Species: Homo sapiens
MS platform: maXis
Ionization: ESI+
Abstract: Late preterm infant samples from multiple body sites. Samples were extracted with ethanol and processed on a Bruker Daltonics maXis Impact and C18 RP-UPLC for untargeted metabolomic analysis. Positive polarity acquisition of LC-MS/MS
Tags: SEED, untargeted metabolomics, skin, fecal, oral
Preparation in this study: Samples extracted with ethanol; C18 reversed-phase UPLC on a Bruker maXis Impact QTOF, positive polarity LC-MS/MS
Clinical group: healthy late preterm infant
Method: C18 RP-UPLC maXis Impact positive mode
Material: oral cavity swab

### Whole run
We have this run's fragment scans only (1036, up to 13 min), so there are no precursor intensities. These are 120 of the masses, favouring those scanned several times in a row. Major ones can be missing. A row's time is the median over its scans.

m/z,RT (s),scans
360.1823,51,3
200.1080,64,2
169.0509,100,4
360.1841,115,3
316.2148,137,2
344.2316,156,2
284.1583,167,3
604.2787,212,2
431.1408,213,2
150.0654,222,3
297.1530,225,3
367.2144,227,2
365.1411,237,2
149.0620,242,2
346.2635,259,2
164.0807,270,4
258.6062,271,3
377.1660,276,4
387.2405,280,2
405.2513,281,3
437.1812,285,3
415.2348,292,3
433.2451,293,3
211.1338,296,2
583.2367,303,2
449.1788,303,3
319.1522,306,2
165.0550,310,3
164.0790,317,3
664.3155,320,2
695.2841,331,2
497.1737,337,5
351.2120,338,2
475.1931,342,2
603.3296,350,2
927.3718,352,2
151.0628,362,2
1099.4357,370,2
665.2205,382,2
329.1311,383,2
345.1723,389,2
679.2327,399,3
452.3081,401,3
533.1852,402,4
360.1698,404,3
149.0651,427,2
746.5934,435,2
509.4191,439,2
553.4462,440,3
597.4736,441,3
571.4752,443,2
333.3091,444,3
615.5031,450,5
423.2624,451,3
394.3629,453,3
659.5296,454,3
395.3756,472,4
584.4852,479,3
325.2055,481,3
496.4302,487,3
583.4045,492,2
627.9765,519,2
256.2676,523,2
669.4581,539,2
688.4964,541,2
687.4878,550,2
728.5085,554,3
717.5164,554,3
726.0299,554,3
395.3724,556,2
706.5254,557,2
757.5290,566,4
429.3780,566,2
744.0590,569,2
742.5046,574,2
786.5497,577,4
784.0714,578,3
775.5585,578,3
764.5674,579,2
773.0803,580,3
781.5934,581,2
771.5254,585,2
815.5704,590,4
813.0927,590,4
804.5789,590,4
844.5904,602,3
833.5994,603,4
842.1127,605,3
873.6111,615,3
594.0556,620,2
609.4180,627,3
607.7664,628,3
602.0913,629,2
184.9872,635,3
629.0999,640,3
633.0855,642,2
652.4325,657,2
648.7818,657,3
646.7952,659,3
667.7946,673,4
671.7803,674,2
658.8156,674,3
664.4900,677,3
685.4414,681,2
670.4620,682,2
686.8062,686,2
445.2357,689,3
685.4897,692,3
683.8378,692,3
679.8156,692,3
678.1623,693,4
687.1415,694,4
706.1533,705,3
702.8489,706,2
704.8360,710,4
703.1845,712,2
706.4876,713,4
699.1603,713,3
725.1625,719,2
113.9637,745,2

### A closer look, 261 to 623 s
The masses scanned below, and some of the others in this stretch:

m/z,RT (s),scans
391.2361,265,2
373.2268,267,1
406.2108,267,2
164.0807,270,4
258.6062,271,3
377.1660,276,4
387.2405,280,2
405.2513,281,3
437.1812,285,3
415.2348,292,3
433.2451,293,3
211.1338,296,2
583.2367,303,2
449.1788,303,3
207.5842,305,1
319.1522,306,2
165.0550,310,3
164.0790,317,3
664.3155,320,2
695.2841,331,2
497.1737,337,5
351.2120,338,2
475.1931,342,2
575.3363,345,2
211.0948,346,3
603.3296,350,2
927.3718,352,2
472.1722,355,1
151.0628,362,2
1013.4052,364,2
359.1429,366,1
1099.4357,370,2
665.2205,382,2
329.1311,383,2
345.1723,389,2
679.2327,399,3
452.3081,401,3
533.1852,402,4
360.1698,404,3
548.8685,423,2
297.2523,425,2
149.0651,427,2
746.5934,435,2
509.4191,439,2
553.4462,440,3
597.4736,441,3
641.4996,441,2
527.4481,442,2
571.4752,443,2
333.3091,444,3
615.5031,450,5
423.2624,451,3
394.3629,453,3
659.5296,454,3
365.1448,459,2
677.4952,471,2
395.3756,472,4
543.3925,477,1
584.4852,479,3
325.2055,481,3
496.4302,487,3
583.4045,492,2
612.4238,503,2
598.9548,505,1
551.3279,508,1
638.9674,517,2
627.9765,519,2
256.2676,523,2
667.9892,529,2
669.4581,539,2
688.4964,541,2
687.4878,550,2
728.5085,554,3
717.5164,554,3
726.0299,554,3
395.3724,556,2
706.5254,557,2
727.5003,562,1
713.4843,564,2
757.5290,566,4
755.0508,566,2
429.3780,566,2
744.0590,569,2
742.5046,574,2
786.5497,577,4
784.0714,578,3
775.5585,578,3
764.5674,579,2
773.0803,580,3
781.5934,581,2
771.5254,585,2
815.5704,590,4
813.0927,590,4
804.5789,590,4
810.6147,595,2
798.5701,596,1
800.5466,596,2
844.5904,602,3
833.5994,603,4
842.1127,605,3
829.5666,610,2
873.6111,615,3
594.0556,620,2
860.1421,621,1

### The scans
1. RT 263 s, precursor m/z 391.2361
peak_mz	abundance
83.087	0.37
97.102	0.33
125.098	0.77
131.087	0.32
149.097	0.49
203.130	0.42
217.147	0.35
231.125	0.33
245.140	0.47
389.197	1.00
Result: Ion formula probably C19H35O8+. (p = 0.80).
Peak assignments:
  m/z 245.140 C12H21O5+
  m/z 231.125 C11H19O5+
  m/z 203.130 C10H19O4+
  m/z 149.097 C10H13O+
  m/z 131.087 C10H11+
  m/z 125.098 C8H13O+
  m/z 97.102 C7H13+
  m/z 83.087 C6H11+

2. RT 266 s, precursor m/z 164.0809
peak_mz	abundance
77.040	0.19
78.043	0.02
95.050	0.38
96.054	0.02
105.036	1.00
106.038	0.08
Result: Ion formula probably C10H11O2+. What was isolated is the M+1 isotope of that ion.

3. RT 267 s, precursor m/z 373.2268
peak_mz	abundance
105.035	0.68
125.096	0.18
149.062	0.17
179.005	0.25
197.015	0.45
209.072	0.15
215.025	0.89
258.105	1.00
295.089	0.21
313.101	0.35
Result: No annotation.

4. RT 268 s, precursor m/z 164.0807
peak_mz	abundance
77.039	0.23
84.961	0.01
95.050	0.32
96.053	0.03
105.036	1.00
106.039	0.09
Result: Ion formula probably C10H11O2+. What was isolated is the M+1 isotope of that ion.

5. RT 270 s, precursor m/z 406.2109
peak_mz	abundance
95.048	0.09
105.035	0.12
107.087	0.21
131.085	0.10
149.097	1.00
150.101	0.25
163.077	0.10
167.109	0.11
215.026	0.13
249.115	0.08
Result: Ion formula probably C18H32NO9+. This scan alone may not settle the call. (p = 0.72).
Peak assignments:
  m/z 163.077 C10H11O2+
  m/z 149.097 C10H13O+
  m/z 131.085 C10H11+
  m/z 107.087 C8H11+
  m/z 105.035 C7H5O+
  m/z 95.048 C6H7O+

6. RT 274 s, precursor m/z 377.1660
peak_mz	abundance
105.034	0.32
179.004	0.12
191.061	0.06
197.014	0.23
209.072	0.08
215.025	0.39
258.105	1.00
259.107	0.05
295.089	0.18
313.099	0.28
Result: Candidate ion formulas, none certain: C18H25N4O3S+, score 0.08.

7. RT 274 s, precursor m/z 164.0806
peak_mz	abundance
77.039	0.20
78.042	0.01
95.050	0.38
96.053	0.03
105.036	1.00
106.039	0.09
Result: Ion formula probably C10H11O2+. What was isolated is the M+1 isotope of that ion.

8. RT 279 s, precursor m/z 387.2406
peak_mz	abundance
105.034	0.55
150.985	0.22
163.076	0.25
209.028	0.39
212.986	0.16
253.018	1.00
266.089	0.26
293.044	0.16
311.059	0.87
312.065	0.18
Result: The ion is C20H35O7+. This scan alone may not settle the call. Much of the strong signal is not assigned to this ion.

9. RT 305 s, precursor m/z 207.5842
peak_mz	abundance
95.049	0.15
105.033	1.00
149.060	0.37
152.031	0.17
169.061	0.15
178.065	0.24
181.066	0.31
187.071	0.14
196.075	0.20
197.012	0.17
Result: No confident match or formula.

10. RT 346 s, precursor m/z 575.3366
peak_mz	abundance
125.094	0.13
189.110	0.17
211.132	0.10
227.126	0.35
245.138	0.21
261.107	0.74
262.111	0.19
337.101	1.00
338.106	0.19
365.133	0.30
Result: Ion formula probably C29H51O11+. This scan alone may not settle the call. Much of the strong signal is not assigned to this ion.

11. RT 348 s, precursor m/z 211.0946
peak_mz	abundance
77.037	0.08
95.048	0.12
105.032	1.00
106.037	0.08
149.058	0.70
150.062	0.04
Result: Likely 2-(2-Hydroxyethoxy)ethyl benzoate, O=C(OCCOCCO)c1ccccc1 (C11H14O4, [M+H]+). (p = 0.75). Likely class: Benzene and substituted derivatives.
Peak assignments:
  m/z 149.058 C9H9O2+ (piece *CCOC(=O)c1ccccc1)
  m/z 105.032 C7H5O+ benzoyl
  m/z 95.048 C6H7O+
  m/z 77.037 C6H5+ phenyl
Ranked candidates for C11H14O4 [M+H]+:
  75% 2-(2-Hydroxyethoxy)ethyl benzoate, O=C(OCCOCCO)c1ccccc1
  25% other

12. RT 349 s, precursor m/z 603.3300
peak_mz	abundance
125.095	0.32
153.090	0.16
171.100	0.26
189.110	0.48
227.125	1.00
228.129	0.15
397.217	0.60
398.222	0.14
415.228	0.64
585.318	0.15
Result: Ion formula probably C30H49O12+. What was isolated is the M+2 isotope of that ion.

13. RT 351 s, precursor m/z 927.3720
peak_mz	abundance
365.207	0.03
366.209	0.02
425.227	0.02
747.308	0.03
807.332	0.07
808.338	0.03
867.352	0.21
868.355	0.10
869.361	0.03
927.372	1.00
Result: Precursor loses C2H4O2 to 867.352, C6H12O6 to 747.308.

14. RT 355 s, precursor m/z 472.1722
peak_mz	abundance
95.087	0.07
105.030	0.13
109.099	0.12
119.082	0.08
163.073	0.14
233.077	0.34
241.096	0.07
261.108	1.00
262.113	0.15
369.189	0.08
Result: Fragments with one fitting formula: 95.087 C7H11+.

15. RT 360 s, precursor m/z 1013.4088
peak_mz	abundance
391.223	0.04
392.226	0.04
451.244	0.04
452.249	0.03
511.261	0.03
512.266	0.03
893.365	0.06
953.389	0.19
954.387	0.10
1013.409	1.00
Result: Precursor loses C2H4O2 to 953.389.

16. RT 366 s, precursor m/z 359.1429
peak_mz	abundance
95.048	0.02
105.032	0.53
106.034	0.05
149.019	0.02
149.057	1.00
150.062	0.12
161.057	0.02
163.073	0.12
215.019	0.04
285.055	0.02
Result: Candidate ion formulas, none certain: C13H24N2NaO8+, score 0.08.

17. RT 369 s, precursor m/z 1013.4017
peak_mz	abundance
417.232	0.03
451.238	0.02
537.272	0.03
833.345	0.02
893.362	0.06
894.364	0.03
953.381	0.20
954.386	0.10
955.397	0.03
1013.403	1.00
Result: Precursor loses C2H4O2 to 953.381, C6H12O6 to 833.345.

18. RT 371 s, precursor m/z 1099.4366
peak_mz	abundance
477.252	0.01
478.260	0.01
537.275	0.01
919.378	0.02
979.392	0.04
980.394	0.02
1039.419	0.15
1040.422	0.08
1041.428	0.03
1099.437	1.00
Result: Precursor loses C2H4O2 to 1039.419, C6H12O6 to 919.378.

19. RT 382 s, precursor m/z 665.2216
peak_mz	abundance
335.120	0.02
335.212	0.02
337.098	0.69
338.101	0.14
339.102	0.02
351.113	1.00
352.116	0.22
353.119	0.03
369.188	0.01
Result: Candidate ion formulas, none certain: C35H37O13+, score 0.17.

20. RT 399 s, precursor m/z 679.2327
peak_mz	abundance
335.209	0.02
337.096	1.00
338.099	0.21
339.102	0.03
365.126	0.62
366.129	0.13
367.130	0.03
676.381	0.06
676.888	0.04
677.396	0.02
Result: Candidate ion formulas, none certain: C43H35O8+, score 0.10.

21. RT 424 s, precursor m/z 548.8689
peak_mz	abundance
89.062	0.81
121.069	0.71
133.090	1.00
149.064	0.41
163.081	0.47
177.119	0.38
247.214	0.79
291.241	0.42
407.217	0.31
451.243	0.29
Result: Unknown.

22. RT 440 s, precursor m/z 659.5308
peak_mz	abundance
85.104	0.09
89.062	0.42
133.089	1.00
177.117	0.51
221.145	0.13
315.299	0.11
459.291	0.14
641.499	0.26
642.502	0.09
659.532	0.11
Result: Ion formula probably C39H72NaO6+. The call may need more than this one scan. Much of the strong signal is not assigned to this ion.

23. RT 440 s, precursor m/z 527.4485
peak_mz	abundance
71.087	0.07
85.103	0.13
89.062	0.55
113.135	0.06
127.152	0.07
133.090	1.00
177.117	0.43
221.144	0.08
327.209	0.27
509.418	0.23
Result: Fragments with one fitting formula: 89.062 C4H9O2+, 71.087 C5H11+. Often a marker: 89.062 (polyethylene glycol unit); isomers are possible.

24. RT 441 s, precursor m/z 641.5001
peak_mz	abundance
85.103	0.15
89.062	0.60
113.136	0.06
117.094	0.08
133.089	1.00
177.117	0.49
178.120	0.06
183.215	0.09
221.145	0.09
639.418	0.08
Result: Fragments with one fitting formula: 85.103 C6H13+.

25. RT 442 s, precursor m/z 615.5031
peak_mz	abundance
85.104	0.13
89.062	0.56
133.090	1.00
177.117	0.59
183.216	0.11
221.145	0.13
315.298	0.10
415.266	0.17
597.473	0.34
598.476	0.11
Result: Unassigned.

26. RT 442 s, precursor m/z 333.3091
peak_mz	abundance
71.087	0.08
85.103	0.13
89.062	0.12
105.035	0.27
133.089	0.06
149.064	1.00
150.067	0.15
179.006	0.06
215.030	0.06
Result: Fragments with one fitting formula: 89.062 C4H9O2+, 85.103 C6H13+, 71.087 C5H11+.

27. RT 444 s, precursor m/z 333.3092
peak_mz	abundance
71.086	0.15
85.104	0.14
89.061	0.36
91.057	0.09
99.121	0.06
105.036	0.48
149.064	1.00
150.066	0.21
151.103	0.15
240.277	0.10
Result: Fragments with one fitting formula: 89.061 C4H9O2+, 71.086 C5H11+. Often a marker: 89.061 (polyethylene glycol unit); isomers are possible.

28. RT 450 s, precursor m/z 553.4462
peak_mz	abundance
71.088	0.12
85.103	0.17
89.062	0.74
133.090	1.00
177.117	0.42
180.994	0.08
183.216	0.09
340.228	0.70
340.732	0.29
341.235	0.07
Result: Ion formula probably C28H61N2O8+. This ion alone may not settle the call. (p = 0.71)

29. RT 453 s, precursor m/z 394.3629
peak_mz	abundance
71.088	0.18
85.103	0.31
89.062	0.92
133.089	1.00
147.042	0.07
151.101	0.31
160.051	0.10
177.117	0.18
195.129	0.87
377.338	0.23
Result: Precursor loses NH3 to 377.338. Fragments with one fitting formula: 89.062 C4H9O2+, 85.103 C6H13+, 71.088 C5H11+. Often a marker: 89.062 (polyethylene glycol unit); isomers are possible.

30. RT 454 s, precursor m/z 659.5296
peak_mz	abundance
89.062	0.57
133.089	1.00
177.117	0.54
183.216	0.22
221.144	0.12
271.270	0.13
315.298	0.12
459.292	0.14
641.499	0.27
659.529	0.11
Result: Unassigned.

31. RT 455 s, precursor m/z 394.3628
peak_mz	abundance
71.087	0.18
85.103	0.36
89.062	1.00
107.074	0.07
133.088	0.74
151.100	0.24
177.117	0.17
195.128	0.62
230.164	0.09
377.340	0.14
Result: Fragments with one fitting formula: 89.062 C4H9O2+, 71.087 C5H11+. Often a marker: 89.062 (polyethylene glycol unit); isomers are possible.

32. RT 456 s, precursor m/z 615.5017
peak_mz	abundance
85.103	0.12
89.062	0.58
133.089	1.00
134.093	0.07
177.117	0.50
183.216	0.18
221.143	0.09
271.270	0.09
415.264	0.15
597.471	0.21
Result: Ion formula probably C37H68NaO5+. The call may need more than this one scan. Much of the strong signal is not assigned to this ion.

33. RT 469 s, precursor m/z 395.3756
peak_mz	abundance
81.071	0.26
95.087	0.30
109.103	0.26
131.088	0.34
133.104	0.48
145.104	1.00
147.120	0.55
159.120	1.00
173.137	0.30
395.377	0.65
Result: Fragments with one fitting formula: 109.103 C8H13+, 95.087 C7H11+, 81.071 C6H9+.

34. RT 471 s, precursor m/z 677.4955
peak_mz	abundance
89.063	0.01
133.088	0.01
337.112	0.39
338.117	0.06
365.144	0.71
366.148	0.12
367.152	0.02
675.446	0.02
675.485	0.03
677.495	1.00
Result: Ion formula probably C38H70NaO8+. This ion alone may not settle the call.

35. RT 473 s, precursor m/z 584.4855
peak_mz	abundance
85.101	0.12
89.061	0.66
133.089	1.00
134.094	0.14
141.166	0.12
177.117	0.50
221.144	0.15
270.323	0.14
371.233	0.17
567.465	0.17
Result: Fragments with one fitting formula: 89.061 C4H9O2+, 85.101 C6H13+. Often a marker: 89.061 (polyethylene glycol unit); isomers are possible.

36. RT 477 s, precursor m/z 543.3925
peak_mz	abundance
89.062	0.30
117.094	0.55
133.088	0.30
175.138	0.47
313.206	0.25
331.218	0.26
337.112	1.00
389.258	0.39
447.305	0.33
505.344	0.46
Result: Fragments with one fitting formula: 89.062 C4H9O2+. Often a marker: 89.062 (polyethylene glycol unit); isomers are possible.

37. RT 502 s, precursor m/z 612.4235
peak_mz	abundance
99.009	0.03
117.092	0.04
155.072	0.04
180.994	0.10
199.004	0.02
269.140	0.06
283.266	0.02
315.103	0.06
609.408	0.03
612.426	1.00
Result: Candidate ion formulas, none certain: C30H63NO9P+, score 0.13. Fragments with one fitting formula: 99.009 C4H3O3+.

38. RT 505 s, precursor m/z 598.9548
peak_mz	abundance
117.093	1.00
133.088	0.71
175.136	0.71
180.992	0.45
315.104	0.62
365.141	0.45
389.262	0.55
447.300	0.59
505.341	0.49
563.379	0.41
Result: Fragments with one fitting formula: 117.093 C6H13O2+.

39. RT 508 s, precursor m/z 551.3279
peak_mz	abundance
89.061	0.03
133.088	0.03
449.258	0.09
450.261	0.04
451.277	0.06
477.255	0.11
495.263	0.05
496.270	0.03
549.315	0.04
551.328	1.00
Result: Likely formula C33H43FN2O4 ([M+H]+, ion C33H44FN2O4+). This scan alone may not settle the call. (p = 0.71).
Peak assignments:
  m/z 551.328 C33H44FN2O4+ (precursor)
  m/z 495.263 C29H36FN2O4+
  m/z 477.255 C29H34FN2O3+
Ranked candidates for C33H43FN2O4 [M+H]+:
  27% Cc1nc2c(cc(C3CCC(C)(C)CC3)n2C)c(-c2cc(F)c3c(c2C)CCCO3)c1C(OC(C)(C)C)C(=O)O
  73% other

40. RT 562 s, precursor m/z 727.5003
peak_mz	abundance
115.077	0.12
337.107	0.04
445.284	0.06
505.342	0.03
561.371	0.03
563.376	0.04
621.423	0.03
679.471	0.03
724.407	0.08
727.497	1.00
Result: Fragments with one fitting formula: 115.077 C6H11O2+.

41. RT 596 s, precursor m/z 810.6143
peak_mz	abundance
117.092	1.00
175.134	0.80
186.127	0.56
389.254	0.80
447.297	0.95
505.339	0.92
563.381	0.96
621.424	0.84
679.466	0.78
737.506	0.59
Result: No annotation.

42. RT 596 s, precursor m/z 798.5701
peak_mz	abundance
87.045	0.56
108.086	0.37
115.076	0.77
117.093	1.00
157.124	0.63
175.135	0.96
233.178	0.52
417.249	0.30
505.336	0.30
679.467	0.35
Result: Fragments with one fitting formula: 157.124 C9H17O2+, 117.093 C6H13O2+, 87.045 C4H7O2+.

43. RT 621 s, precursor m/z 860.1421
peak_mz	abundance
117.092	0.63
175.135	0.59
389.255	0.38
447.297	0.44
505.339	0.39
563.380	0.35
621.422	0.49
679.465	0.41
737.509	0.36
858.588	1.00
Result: No confident match or formula.

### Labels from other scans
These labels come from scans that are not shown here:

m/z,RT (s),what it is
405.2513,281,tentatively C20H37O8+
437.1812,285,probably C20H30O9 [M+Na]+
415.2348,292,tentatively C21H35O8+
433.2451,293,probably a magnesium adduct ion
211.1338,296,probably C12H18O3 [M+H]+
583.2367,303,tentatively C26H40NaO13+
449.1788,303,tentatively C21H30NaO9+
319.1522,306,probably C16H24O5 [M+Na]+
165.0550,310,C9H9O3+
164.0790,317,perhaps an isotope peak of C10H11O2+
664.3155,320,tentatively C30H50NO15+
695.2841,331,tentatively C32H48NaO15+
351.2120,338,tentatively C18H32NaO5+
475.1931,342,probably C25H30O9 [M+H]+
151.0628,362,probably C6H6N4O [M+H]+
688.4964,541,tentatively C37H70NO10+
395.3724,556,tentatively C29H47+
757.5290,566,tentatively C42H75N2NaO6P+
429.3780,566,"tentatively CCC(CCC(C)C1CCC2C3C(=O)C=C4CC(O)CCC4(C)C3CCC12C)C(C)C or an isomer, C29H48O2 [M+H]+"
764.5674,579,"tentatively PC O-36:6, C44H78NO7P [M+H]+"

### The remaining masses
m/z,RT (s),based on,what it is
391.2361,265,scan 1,tentatively C19H35O8+
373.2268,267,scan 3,unassigned
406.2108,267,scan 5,tentatively C18H32NO9+
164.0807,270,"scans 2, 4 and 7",perhaps an isotope peak of C10H11O2+
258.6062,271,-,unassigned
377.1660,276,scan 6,unassigned
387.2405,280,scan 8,probably C20H35O7+ (the spectrum may be mixed)
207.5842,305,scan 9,unassigned
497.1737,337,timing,probably [M+Na]+ of the molecule that gives 475.1931 (C25H30O9)
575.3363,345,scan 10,tentatively C29H51O11+ (the spectrum may be mixed)
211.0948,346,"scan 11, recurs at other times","likely 2-(2-Hydroxyethoxy)ethyl benzoate, C11H14O4 [M+H]+, usually a lab contaminant (perhaps background, or a peak's tail)"
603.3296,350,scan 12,perhaps an isotope peak of C30H49O12+
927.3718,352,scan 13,unassigned
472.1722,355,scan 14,unassigned
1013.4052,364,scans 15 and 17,unassigned
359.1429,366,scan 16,unassigned
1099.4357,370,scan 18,unassigned
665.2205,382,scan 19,unassigned
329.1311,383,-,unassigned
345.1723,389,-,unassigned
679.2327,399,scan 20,unassigned
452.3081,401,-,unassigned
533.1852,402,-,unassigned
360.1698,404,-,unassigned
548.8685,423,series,"probably a PEG-type polymer or detergent, one of a series with steps of C2H4O"
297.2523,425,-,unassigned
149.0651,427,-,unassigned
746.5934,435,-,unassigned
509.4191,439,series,"probably a PEG-type polymer or detergent, one of a series with steps of C2H4O"
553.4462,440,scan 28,tentatively C28H61N2O8+
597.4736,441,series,"probably a PEG-type polymer or detergent, one of a series with steps of C2H4O"
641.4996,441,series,"probably a PEG-type polymer or detergent, one of a series with steps of C2H4O"
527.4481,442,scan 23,unassigned
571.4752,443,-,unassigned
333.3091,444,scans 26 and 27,unassigned
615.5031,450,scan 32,tentatively C37H68NaO5+ (the spectrum may be mixed)
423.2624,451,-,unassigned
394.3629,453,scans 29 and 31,unassigned
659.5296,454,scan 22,tentatively C39H72NaO6+ (the spectrum may be mixed)
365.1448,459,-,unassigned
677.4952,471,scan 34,tentatively C38H70NaO8+
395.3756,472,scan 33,unassigned
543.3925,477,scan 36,unassigned
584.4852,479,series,"probably a PEG-type polymer or detergent, one of a series with steps of C2H4O"
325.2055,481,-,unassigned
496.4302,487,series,"probably a PEG-type polymer or detergent, one of a series with steps of C2H4O"
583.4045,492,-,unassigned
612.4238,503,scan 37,unassigned
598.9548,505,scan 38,unassigned
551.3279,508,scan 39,probably C33H43FN2O4 [M+H]+
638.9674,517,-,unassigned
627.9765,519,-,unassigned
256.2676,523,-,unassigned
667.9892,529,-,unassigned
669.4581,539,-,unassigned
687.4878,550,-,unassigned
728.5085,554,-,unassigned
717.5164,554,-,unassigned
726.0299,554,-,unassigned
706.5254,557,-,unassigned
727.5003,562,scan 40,unassigned
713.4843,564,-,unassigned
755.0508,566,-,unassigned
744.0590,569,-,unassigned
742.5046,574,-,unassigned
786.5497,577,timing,probably [M+Na]+ of the molecule that gives 764.5674 (tentatively PC O-36:6)
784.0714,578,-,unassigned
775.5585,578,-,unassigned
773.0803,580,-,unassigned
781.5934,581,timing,probably [M+NH4]+ of the molecule that gives 764.5674 (tentatively PC O-36:6)
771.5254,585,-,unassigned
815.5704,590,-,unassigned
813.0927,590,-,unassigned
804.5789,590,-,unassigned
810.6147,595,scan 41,unassigned
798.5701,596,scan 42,unassigned
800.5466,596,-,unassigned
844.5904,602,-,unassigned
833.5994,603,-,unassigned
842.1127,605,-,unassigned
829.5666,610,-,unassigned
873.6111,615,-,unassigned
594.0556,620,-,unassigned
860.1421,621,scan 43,unassigned

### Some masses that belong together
- At 342 s, 2 masses probably come from one molecule, C25H30O9: 475.1931 [M+H]+ and 497.1737 [M+Na]+.
- At 579 s, 3 masses probably come from one molecule, tentatively PC O-36:6 (C44H78NO7P): 764.5674 [M+H]+, 786.5497 [M+Na]+ and 781.5934 [M+NH4]+.